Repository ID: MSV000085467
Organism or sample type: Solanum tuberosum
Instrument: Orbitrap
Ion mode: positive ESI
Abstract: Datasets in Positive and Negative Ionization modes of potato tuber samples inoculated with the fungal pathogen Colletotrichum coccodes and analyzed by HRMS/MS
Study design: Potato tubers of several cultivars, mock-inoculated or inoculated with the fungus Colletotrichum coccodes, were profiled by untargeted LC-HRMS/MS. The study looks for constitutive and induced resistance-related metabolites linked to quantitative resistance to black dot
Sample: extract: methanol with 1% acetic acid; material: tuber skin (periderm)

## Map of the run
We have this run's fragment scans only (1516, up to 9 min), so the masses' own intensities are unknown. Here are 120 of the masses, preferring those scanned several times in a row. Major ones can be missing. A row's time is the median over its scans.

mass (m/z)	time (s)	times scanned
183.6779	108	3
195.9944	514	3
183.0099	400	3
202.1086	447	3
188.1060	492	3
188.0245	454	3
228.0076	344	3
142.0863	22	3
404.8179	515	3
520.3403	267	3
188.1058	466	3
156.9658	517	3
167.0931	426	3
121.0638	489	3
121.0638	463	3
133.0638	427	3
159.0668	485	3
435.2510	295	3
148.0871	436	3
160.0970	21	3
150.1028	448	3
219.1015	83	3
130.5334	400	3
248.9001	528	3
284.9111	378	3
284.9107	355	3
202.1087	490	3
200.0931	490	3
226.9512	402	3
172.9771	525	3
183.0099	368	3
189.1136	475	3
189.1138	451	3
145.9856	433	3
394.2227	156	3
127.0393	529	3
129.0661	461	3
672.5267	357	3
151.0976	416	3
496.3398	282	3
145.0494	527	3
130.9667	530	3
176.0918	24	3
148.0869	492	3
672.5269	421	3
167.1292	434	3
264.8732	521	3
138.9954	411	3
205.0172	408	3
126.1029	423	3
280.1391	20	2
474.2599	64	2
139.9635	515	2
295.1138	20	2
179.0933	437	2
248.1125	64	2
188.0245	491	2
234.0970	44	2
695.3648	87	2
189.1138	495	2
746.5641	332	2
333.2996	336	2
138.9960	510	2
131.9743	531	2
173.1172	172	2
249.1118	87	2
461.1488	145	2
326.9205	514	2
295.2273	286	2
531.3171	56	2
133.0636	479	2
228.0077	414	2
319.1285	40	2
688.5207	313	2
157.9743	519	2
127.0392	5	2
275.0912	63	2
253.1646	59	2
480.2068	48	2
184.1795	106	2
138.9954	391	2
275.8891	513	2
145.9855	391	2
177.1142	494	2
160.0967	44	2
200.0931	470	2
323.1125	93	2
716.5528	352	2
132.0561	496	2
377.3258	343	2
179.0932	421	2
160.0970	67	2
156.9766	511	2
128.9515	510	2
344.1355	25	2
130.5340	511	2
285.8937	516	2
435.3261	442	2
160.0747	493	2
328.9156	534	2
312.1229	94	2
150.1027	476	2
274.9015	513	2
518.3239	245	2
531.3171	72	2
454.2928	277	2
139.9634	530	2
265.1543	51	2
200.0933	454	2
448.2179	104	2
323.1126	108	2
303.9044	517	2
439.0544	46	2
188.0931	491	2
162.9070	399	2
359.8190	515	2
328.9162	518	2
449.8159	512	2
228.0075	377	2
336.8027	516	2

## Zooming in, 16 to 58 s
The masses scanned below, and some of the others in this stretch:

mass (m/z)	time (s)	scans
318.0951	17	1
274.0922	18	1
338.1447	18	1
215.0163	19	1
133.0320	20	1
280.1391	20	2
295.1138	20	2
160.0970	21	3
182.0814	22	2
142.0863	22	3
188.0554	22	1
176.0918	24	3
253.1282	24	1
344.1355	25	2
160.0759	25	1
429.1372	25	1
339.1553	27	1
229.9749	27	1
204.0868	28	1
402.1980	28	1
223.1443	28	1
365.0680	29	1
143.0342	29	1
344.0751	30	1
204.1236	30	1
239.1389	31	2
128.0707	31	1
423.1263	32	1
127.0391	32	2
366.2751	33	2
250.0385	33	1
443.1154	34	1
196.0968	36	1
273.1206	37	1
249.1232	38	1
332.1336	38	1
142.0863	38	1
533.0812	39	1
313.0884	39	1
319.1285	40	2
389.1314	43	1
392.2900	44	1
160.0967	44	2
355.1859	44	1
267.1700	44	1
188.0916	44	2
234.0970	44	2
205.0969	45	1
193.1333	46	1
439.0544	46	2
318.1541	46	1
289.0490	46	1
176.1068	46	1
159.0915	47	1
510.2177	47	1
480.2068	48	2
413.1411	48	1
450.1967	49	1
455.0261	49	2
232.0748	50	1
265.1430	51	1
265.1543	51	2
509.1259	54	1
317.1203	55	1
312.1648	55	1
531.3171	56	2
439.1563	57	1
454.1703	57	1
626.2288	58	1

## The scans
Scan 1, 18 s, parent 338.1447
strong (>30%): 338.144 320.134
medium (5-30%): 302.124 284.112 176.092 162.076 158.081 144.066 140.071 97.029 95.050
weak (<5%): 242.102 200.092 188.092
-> Likely formula C13H23NO9 ([M+H]+, ion C13H24NO9+). (p = 0.81). Likely class: Organooxygen compounds.
Possible structures for C13H23NO9 [M+H]+ (probability):
- O=CC(NC1C=C(CO)C(O)C(O)C1O)C(O)C(O)C(O)CO: 9%
- OCC1=CC(NC2C(O)C(O)COC2(O)CO)C(O)C(O)C1O: 4%
- OCC1=CC(NC2OC(CO)C(O)C(O)C2O)C(O)C(O)C1O (in silico): 4%
- OCC1=CC(NCC2OC(O)C(O)C(O)C2O)C(O)C(O)C1O (in silico): 3%
- other: 80%
Annotated peaks:
- 95.050: C6H7O+
- 97.029: C5H5O2+
- 140.071: C7H10NO2+
- 144.066: C6H10NO3+
- 158.081: C7H12NO3+
- 162.076: C6H12NO4+
- 176.092: C7H14NO4+
- 188.092: C8H14NO4+
- 200.092: C9H14NO4+
- 242.102: C11H16NO5+
- 302.124: C13H20NO7+
- 320.134: C13H22NO8+
- 338.144: precursor

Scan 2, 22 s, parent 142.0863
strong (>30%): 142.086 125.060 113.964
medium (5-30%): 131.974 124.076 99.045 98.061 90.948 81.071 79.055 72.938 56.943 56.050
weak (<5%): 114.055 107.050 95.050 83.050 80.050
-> The ion is C7H12NO2+. (p = 0.96).
Possible structures (probability):
- Icofungipen, C=C1CC(N)C(C(=O)O)C1 as [M+H]+: 11%
- 8-azabicyclo[3.2.1]octane-1,2,7-triol, OC1CCC2CC(O)C1(O)N2 as [M+H-H2O]+: 9%
- other: 80%
Annotated peaks:
- 56.050: C3H6N+
- 79.055: C6H7+
- 80.050: C5H6N+
- 81.071: C6H9+
- 83.050: C5H7O+
- 95.050: C6H7O+
- 98.061: C5H8NO+
- 99.045: C5H7O2+
- 107.050: C7H7O+
- 114.055: C5H8NO2+
- 124.076: C7H10NO+
- 125.060: C7H9O2+
- 142.086: precursor

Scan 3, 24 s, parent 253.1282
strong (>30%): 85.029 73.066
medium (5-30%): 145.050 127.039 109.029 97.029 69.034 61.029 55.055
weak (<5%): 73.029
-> Likely formula C10H20O7 ([M+H]+, ion C10H21O7+). (p = 0.99).
Annotated peaks:
- 55.055: C4H7+
- 61.029: C2H5O2+
- 69.034: C4H5O+
- 73.029: C3H5O2+
- 73.066: C4H9O+
- 85.029: C4H5O2+
- 97.029: C5H5O2+
- 109.029: C6H5O2+
- 127.039: C6H7O3+

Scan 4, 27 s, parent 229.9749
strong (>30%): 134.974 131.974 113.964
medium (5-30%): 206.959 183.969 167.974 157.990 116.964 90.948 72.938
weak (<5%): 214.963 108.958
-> Reads as inorganic or metal-containing ion. (p = 0.80)

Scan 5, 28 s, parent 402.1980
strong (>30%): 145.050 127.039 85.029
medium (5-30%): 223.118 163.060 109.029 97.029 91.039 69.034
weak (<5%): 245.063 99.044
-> [M+NH4]+ of C15H28O11; a weak lead is CCCOC1OC(CO)C(OC2OC(CO)C(O)C(O)C2O)C(O)C1O or something close to it. (p = 0.52). Likely class: Organooxygen compounds.
Possible structures for C15H28O11 [M+NH4]+ (probability):
- CCCOC1OC(CO)C(OC2OC(CO)C(O)C(O)C2O)C(O)C1O: 12%
- CCCOC1OC(COC2OC(CO)C(O)C(O)C2O)C(O)C(O)C1O: 11%
- other: 77%
Annotated peaks:
- 69.034: C4H5O+
- 85.029: C4H5O2+
- 91.039: C3H7O3+
- 97.029: C5H5O2+
- 99.044: C5H7O2+
- 109.029: C6H5O2+
- 127.039: C6H7O3+
- 145.050: C6H9O4+
- 163.060: C6H11O5+
- 223.118: C9H19O6+

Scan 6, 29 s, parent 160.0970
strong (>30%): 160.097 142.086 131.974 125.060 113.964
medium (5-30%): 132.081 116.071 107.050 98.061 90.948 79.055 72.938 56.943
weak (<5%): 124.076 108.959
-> Tentative composition C7H14NO3+. (p = 0.71).
Annotated peaks:
- 79.055: C6H7+
- 98.061: C5H8NO+
- 107.050: C7H7O+
- 116.071: C5H10NO2+
- 124.076: C7H10NO+
- 125.060: C7H9O2+
- 142.086: C7H12NO2+
- 160.097: precursor

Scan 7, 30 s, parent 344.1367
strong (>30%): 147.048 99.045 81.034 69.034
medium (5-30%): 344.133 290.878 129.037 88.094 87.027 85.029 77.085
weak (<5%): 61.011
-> Tentative composition C12H26NO8S+. This ion alone may not settle the call. (p = 0.74).
Annotated peaks:
- 61.011: C2H5S+
- 69.034: C4H5O+
- 81.034: C5H5O+
- 85.029: C4H5O2+
- 87.027: C4H7S+
- 99.045: C5H7O2+
- 129.037: C6H9OS+
- 147.048: C6H11O2S+

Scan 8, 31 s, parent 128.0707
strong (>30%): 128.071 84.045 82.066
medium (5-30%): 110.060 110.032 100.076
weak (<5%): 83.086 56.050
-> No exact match. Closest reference: 5-aminopentanoate, NCCCCC(=O)O ([M+H-H2O]+ 100.0757), shifted by +27.9949 (+CO). Ion formula C6H10NO2+. The formula is firmer than the structure.
Annotated peaks:
- 56.050: C3H6N+
- 82.066: C5H8N+
- 84.045: C4H6NO+
- 100.076: C5H10NO+
- 110.060: C6H8NO+
- 128.071: precursor

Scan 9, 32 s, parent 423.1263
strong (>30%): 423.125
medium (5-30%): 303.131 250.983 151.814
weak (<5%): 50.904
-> Appears at about the same time as scan 5, and the two masses fit one molecule, C15H28O11, as [M+NH4]+ there and [M+K]+ here. So this ion is probably C15H28KO11+.

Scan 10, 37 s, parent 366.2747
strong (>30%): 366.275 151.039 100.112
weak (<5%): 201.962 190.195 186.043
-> Likely formula C20H35N3O3 ([M+H]+, ion C20H36N3O3+). (p = 0.76).
Possible structures for C20H35N3O3 [M+H]+ (probability):
- COc1cc(C(=O)N(CCCCN(C)C)CCCCN(C)C)ccc1O (in silico): 20%
- other: 80%
Annotated peaks:
- 100.112: C6H14N+
- 151.039: C8H7O3+
- 366.275: precursor

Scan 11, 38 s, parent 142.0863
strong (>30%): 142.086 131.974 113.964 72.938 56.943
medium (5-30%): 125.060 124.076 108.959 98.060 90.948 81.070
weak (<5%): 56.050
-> The ion is C7H12NO2+. Some main peaks are unassigned, so the spectrum may be mixed.

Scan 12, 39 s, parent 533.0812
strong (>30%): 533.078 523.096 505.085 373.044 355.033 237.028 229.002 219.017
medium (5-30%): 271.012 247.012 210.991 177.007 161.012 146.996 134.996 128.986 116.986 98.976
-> Neutral losses: CO to 505.085.

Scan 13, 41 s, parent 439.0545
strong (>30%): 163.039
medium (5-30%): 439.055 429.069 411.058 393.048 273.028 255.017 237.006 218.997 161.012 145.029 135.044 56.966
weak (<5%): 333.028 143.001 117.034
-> Probably not a sample metabolite as such: calcium adduct ion, CaC17H19O11+. (p = 0.75)

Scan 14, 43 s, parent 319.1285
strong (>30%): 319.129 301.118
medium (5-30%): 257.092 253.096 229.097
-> Likely formula C16H18N2O5 ([M+H]+, ion C16H19N2O5+). (p = 0.83).
Annotated peaks:
- 229.097: C13H13N2O2+
- 253.096: C15H13N2O2+
- 257.092: C14H13N2O3+
- 301.118: C16H17N2O4+
- 319.129: precursor

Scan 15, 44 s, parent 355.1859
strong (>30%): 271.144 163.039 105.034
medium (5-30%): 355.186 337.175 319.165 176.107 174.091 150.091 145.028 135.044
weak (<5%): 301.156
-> Tentative composition C17H27N2O6+. (p = 0.59).
Annotated peaks:
- 105.034: C7H5O+
- 135.044: C8H7O2+
- 145.028: C9H5O2+
- 150.091: C9H12NO+
- 163.039: C9H7O3+
- 174.091: C11H12NO+
- 176.107: C11H14NO+
- 271.144: C16H19N2O2+
- 301.156: C17H21N2O3+
- 319.165: C17H23N2O4+
- 337.175: C17H25N2O5+
- 355.186: precursor

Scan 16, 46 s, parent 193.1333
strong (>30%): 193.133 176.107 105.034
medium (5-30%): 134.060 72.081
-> [M+H]+ of C11H16N2O; best candidate, uncertain: Aminobutyl benzamide, NCCCCNC(=O)c1ccccc1. (p = 0.68). Likely class: Benzene and substituted derivatives.
Possible structures for C11H16N2O [M+H]+ (probability):
- Aminobutyl benzamide, NCCCCNC(=O)c1ccccc1: 68%
- other: 32%
Annotated peaks:
- 72.081: C4H10N+
- 105.034: C7H5O+
- 134.060: C8H8NO+
- 176.107: C11H14NO+
- 193.133: precursor

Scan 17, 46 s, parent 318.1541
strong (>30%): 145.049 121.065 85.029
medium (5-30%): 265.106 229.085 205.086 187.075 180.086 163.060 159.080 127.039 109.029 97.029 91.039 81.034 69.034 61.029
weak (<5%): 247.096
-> [M+NH4]+ of C14H20O7; a weak lead is Salidroside, OCC1OC(OCCc2ccc(O)cc2)C(O)C(O)C1O or something close to it. (p = 0.69). Likely class: Organooxygen compounds.
Annotated peaks:
- 61.029: C2H5O2+
- 69.034: C4H5O+
- 81.034: C5H5O+
- 85.029: C4H5O2+
- 91.039: C3H7O3+
- 97.029: C5H5O2+
- 109.029: C6H5O2+
- 121.065: C8H9O+
- 127.039: C6H7O3+
- 145.049: C6H9O4+
- 159.080: C11H11O+
- 163.060: C6H11O5+
- 180.086: C6H14NO5+
- 187.075: C12H11O2+
- 205.086: C12H13O3+
- 229.085: C14H13O3+
- 247.096: C14H15O4+

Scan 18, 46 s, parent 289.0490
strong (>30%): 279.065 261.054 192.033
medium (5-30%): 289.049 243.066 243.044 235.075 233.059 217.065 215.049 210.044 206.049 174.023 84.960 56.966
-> Neutral losses: CO to 261.054, C2H2O3 to 215.049.

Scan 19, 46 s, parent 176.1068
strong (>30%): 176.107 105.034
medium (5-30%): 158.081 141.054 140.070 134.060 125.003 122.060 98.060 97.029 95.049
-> Appears at about the same time as scan 16, and the two masses fit one molecule, C11H16N2O, as [M+H]+ there and [M+H-NH3]+ here. The ion is then C11H14NO+.
Annotated peaks:
- 95.049: C6H7O+
- 98.060: C5H8NO+
- 105.034: C7H5O+
- 122.060: C7H8NO+
- 134.060: C8H8NO+
- 176.107: precursor

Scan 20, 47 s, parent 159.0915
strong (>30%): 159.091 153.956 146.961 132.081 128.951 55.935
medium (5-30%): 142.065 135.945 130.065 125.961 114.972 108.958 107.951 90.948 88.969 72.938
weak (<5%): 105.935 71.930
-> Reads as inorganic or metal-containing ion. (p = 0.80)

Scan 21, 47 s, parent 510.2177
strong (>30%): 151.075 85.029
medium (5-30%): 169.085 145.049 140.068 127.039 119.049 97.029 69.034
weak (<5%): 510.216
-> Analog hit: jasminoside R | CC1=C(C(=O)OC2OC(COC3OC(CO)C(O)C(O)C3O)C(O)C(O)C2O)C(C)(C)CC=C1 | [M+NH4]+ | delta +1.9793 | +O -CH2. Formula C21H32O13, [M+NH4]+. The scaffold is a hypothesis.
Annotated peaks:
- 69.034: C4H5O+
- 85.029: C4H5O2+
- 97.029: C5H5O2+
- 127.039: C6H7O3+
- 145.049: C6H9O4+
- 151.075: C9H11O2+
- 169.085: C9H13O3+
- 510.216: precursor

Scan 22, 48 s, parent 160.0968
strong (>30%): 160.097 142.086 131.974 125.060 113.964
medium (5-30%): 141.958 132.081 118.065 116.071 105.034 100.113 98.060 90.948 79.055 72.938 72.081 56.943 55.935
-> Tentative composition C7H14NO3+. Some main peaks are unassigned, so the spectrum may be mixed.

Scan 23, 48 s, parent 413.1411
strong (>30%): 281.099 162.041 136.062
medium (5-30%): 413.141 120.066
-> [M+H]+ of C15H20N6O8, probably N6-Threonylcarbamoyladenosine, CC(O)C(NC(=O)Nc1ncnc2c1ncn2C1OC(CO)C(O)C1O)C(=O)O. (p = 0.76). Likely class: Purine nucleosides.
Possible structures for C15H20N6O8 [M+H]+ (probability):
- N6-Threonylcarbamoyladenosine, CC(O)C(NC(=O)Nc1ncnc2c1ncn2C1OC(CO)C(O)C1O)C(=O)O: 76%
- other: 24%
Annotated peaks:
- 120.066: C4H10NO3+ (*NC(C(=O)O)C(C)O)
- 136.062: C5H6N5+ protonated adenine
- 281.099: C10H13N6O4+ (*n1cnc2c(NC(=O)NC(C(=O)O)C(C)O)ncnc21)
- 413.141: precursor

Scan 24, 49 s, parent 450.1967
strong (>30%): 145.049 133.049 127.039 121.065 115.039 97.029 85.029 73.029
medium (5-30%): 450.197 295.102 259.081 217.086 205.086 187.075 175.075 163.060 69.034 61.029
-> [M+NH4]+ of C19H28O11; a weak lead is OCC1OC(OCCc2ccc(O)cc2)C(OC2OCC(O)C(O)C2O)C(O)C1O or something close to it. (p = 0.52). Likely class: Organooxygen compounds.
Possible structures for C19H28O11 [M+NH4]+ (probability):
- OCC1OC(OCCc2ccc(O)cc2)C(OC2OCC(O)C(O)C2O)C(O)C1O: 29%
- OCCc1ccc(OC2OC(COC3OCC(O)C(O)C3O)C(O)C(O)C2O)cc1: 9%
- Oc1ccc(CCOC2OC(COC3OCC(O)C(O)C3O)C(O)C(O)C2O)cc1: 8%
- Darendoside A, OCC1OC(OCCc2ccc(O)cc2)C(OC2OCC(O)(CO)C2O)C(O)C1O: 3%
- other: 51%
Annotated peaks:
- 61.029: C2H5O2+
- 69.034: C4H5O+
- 73.029: C3H5O2+
- 85.029: C4H5O2+
- 97.029: C5H5O2+
- 115.039: C5H7O3+
- 121.065: C8H9O+
- 127.039: C6H7O3+
- 133.049: C5H9O4+
- 145.049: C6H9O4+
- 163.060: C6H11O5+
- 175.075: C11H11O2+
- 187.075: C12H11O2+
- 205.086: C12H13O3+
- 217.086: C13H13O3+
- 259.081: C11H15O7+
- 295.102: C11H19O9+
- 450.197: precursor

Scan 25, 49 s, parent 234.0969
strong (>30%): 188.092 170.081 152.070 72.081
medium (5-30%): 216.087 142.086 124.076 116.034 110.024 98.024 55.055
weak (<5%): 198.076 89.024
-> [M+H]+ of C9H15NO6; best candidate, uncertain: CC(C)C(NC(=O)C(O)CC(=O)O)C(=O)O. (p = 0.56). Likely class: Carboxylic acids and derivatives.
Possible structures for C9H15NO6 [M+H]+ (probability):
- CC(C)C(NC(=O)C(O)CC(=O)O)C(=O)O: 56%
- CC(C)C(NC(=O)CC(O)C(=O)O)C(=O)O: 15%
- other: 29%
Annotated peaks:
- 55.055: C4H7+
- 72.081: C4H10N+
- 89.024: C3H5O3+
- 98.024: C4H4NO2+
- 110.024: C5H4NO2+
- 116.034: C4H6NO3+
- 124.076: C7H10NO+
- 142.086: C7H12NO2+
- 152.070: C8H10NO2+
- 170.081: C8H12NO3+
- 188.092: C8H14NO4+
- 198.076: C9H12NO4+
- 216.087: C9H14NO5+

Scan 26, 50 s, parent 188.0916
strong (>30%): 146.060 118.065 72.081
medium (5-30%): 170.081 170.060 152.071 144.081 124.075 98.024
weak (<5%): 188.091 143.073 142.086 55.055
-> Tentative composition C8H14NO4+. A better scan would help confirm this.

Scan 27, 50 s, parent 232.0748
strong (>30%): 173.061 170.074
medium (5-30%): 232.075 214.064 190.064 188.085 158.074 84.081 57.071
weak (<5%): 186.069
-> [M+H]+ of C8H13N3O3S, probably 2-[(5-tert-butyl-1H-1,2,4-triazol-3-yl)sulfinyl]acetic acid, CC(C)(C)c1nc(S(=O)CC(=O)O)n[nH]1. (p = 0.77). Likely class: Thioethers.
Possible structures for C8H13N3O3S [M+H]+ (probability):
- 2-[(5-tert-butyl-1H-1,2,4-triazol-3-yl)sulfinyl]acetic acid, CC(C)(C)c1nc(S(=O)CC(=O)O)n[nH]1: 77%
- other: 23%
Annotated peaks:
- 57.071: C4H9+ (*C(C)(C)C)
- 84.081: C5H10N+
- 158.074: C6H12N3S+
- 170.074: C7H12N3S+
- 186.069: C7H12N3OS+
- 188.085: C7H14N3OS+
- 190.064: C6H12N3O2S+
- 214.064: C8H12N3O2S+
- 232.075: precursor

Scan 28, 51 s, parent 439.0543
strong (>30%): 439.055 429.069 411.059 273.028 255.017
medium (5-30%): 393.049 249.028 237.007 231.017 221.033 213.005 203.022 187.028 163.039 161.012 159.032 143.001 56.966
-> Reads as metal adduct ion. (p = 0.85)

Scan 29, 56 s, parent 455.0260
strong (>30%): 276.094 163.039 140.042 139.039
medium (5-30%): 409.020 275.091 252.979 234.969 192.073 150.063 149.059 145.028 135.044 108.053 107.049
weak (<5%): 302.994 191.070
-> Neutral losses: CH2O2 to 409.020. Small ions: 107.049 C7H7O+.

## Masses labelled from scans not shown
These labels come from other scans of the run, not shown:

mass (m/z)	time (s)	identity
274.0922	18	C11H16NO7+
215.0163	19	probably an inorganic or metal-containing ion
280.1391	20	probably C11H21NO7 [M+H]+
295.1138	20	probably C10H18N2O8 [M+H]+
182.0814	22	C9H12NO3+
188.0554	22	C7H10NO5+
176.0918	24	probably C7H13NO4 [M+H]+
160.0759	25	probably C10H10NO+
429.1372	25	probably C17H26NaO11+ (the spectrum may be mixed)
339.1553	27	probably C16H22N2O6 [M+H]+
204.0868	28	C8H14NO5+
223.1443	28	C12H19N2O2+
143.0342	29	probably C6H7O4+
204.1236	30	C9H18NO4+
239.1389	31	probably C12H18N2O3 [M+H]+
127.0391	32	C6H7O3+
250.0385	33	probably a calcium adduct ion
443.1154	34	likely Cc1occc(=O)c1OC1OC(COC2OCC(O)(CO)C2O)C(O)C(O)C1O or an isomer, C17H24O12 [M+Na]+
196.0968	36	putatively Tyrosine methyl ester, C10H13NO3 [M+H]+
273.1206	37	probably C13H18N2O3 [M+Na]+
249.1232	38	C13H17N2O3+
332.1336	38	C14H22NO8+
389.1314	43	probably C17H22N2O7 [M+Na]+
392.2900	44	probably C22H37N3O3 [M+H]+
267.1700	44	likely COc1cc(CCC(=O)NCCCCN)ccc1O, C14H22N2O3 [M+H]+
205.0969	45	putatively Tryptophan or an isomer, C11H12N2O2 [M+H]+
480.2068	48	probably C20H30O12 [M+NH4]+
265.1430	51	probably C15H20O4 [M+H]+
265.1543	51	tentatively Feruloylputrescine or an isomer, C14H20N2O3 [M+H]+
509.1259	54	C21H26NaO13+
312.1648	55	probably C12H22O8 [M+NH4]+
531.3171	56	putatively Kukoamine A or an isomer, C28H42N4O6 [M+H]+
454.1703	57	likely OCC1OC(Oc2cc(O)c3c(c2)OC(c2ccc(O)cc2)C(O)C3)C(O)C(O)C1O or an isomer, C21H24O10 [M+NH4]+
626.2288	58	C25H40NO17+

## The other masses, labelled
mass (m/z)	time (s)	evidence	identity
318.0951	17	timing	probably [M+K]+ of the molecule that gives 280.1391 (C11H21NO7)
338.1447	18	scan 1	probably C13H23NO9 [M+H]+
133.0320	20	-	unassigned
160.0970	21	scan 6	tentatively C7H14NO3+
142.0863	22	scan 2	C7H12NO2+
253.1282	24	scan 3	probably C10H20O7 [M+H]+
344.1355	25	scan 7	tentatively C12H26NO8S+
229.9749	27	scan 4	probably an inorganic or metal-containing ion
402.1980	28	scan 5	tentatively CCCOC1OC(CO)C(OC2OC(CO)C(O)C(O)C2O)C(O)C1O or an isomer, C15H28O11 [M+NH4]+
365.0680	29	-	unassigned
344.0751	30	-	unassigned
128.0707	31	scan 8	C6H10NO2+
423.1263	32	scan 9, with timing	probably [M+K]+ of the molecule that gives 402.1980 (tentatively CCCOC1OC(CO)C(OC2OC(CO)C(O)C(O)C2O)C(O)C1O or an isomer)
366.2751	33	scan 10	probably C20H35N3O3 [M+H]+
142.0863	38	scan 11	probably C7H12NO2+ (the spectrum may be mixed)
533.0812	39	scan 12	unassigned
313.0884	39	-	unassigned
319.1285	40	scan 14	probably C16H18N2O5 [M+H]+
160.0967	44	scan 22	tentatively C7H14NO3+ (the spectrum may be mixed)
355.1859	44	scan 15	tentatively C17H27N2O6+
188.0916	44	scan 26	tentatively C8H14NO4+
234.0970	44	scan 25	tentatively CC(C)C(NC(=O)C(O)CC(=O)O)C(=O)O, C9H15NO6 [M+H]+
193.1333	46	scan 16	tentatively Aminobutyl benzamide, C11H16N2O [M+H]+
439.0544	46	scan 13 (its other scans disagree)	probably a calcium adduct ion
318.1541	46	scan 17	tentatively Salidroside or an isomer, C14H20O7 [M+NH4]+
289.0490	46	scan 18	unassigned
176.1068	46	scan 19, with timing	probably [M+H-NH3]+ of the molecule that gives 193.1333 (tentatively Aminobutyl benzamide)
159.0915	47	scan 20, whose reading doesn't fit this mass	unassigned
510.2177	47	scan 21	probably C21H32O13 [M+NH4]+
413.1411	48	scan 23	likely N6-Threonylcarbamoyladenosine, C15H20N6O8 [M+H]+
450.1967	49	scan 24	tentatively OCC1OC(OCCc2ccc(O)cc2)C(OC2OCC(O)C(O)C2O)C(O)C1O or an isomer, C19H28O11 [M+NH4]+
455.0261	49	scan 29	unassigned
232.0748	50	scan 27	likely 2-[(5-tert-butyl-1H-1,2,4-triazol-3-yl)sulfinyl]acetic acid, C8H13N3O3S [M+H]+
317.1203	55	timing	probably [M+Na]+ of the molecule that gives 312.1648 (C12H22O8)
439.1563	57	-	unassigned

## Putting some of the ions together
- At 20 s, 2 masses probably come from one molecule, C11H21NO7: 280.1391 [M+H]+ and 318.0951 [M+K]+.
- At 28 s, 2 masses probably come from one molecule, tentatively CCCOC1OC(CO)C(OC2OC(CO)C(O)C(O)C2O)C(O)C1O or an isomer (C15H28O11): 402.1980 [M+NH4]+ and 423.1263 [M+K]+.
- At 46 s, 2 masses probably come from one molecule, tentatively Aminobutyl benzamide (C11H16N2O): 193.1333 [M+H]+ and 176.1068 [M+H-NH3]+.
- At 55 s, 2 masses probably come from one molecule, C12H22O8: 312.1648 [M+NH4]+ and 317.1203 [M+Na]+.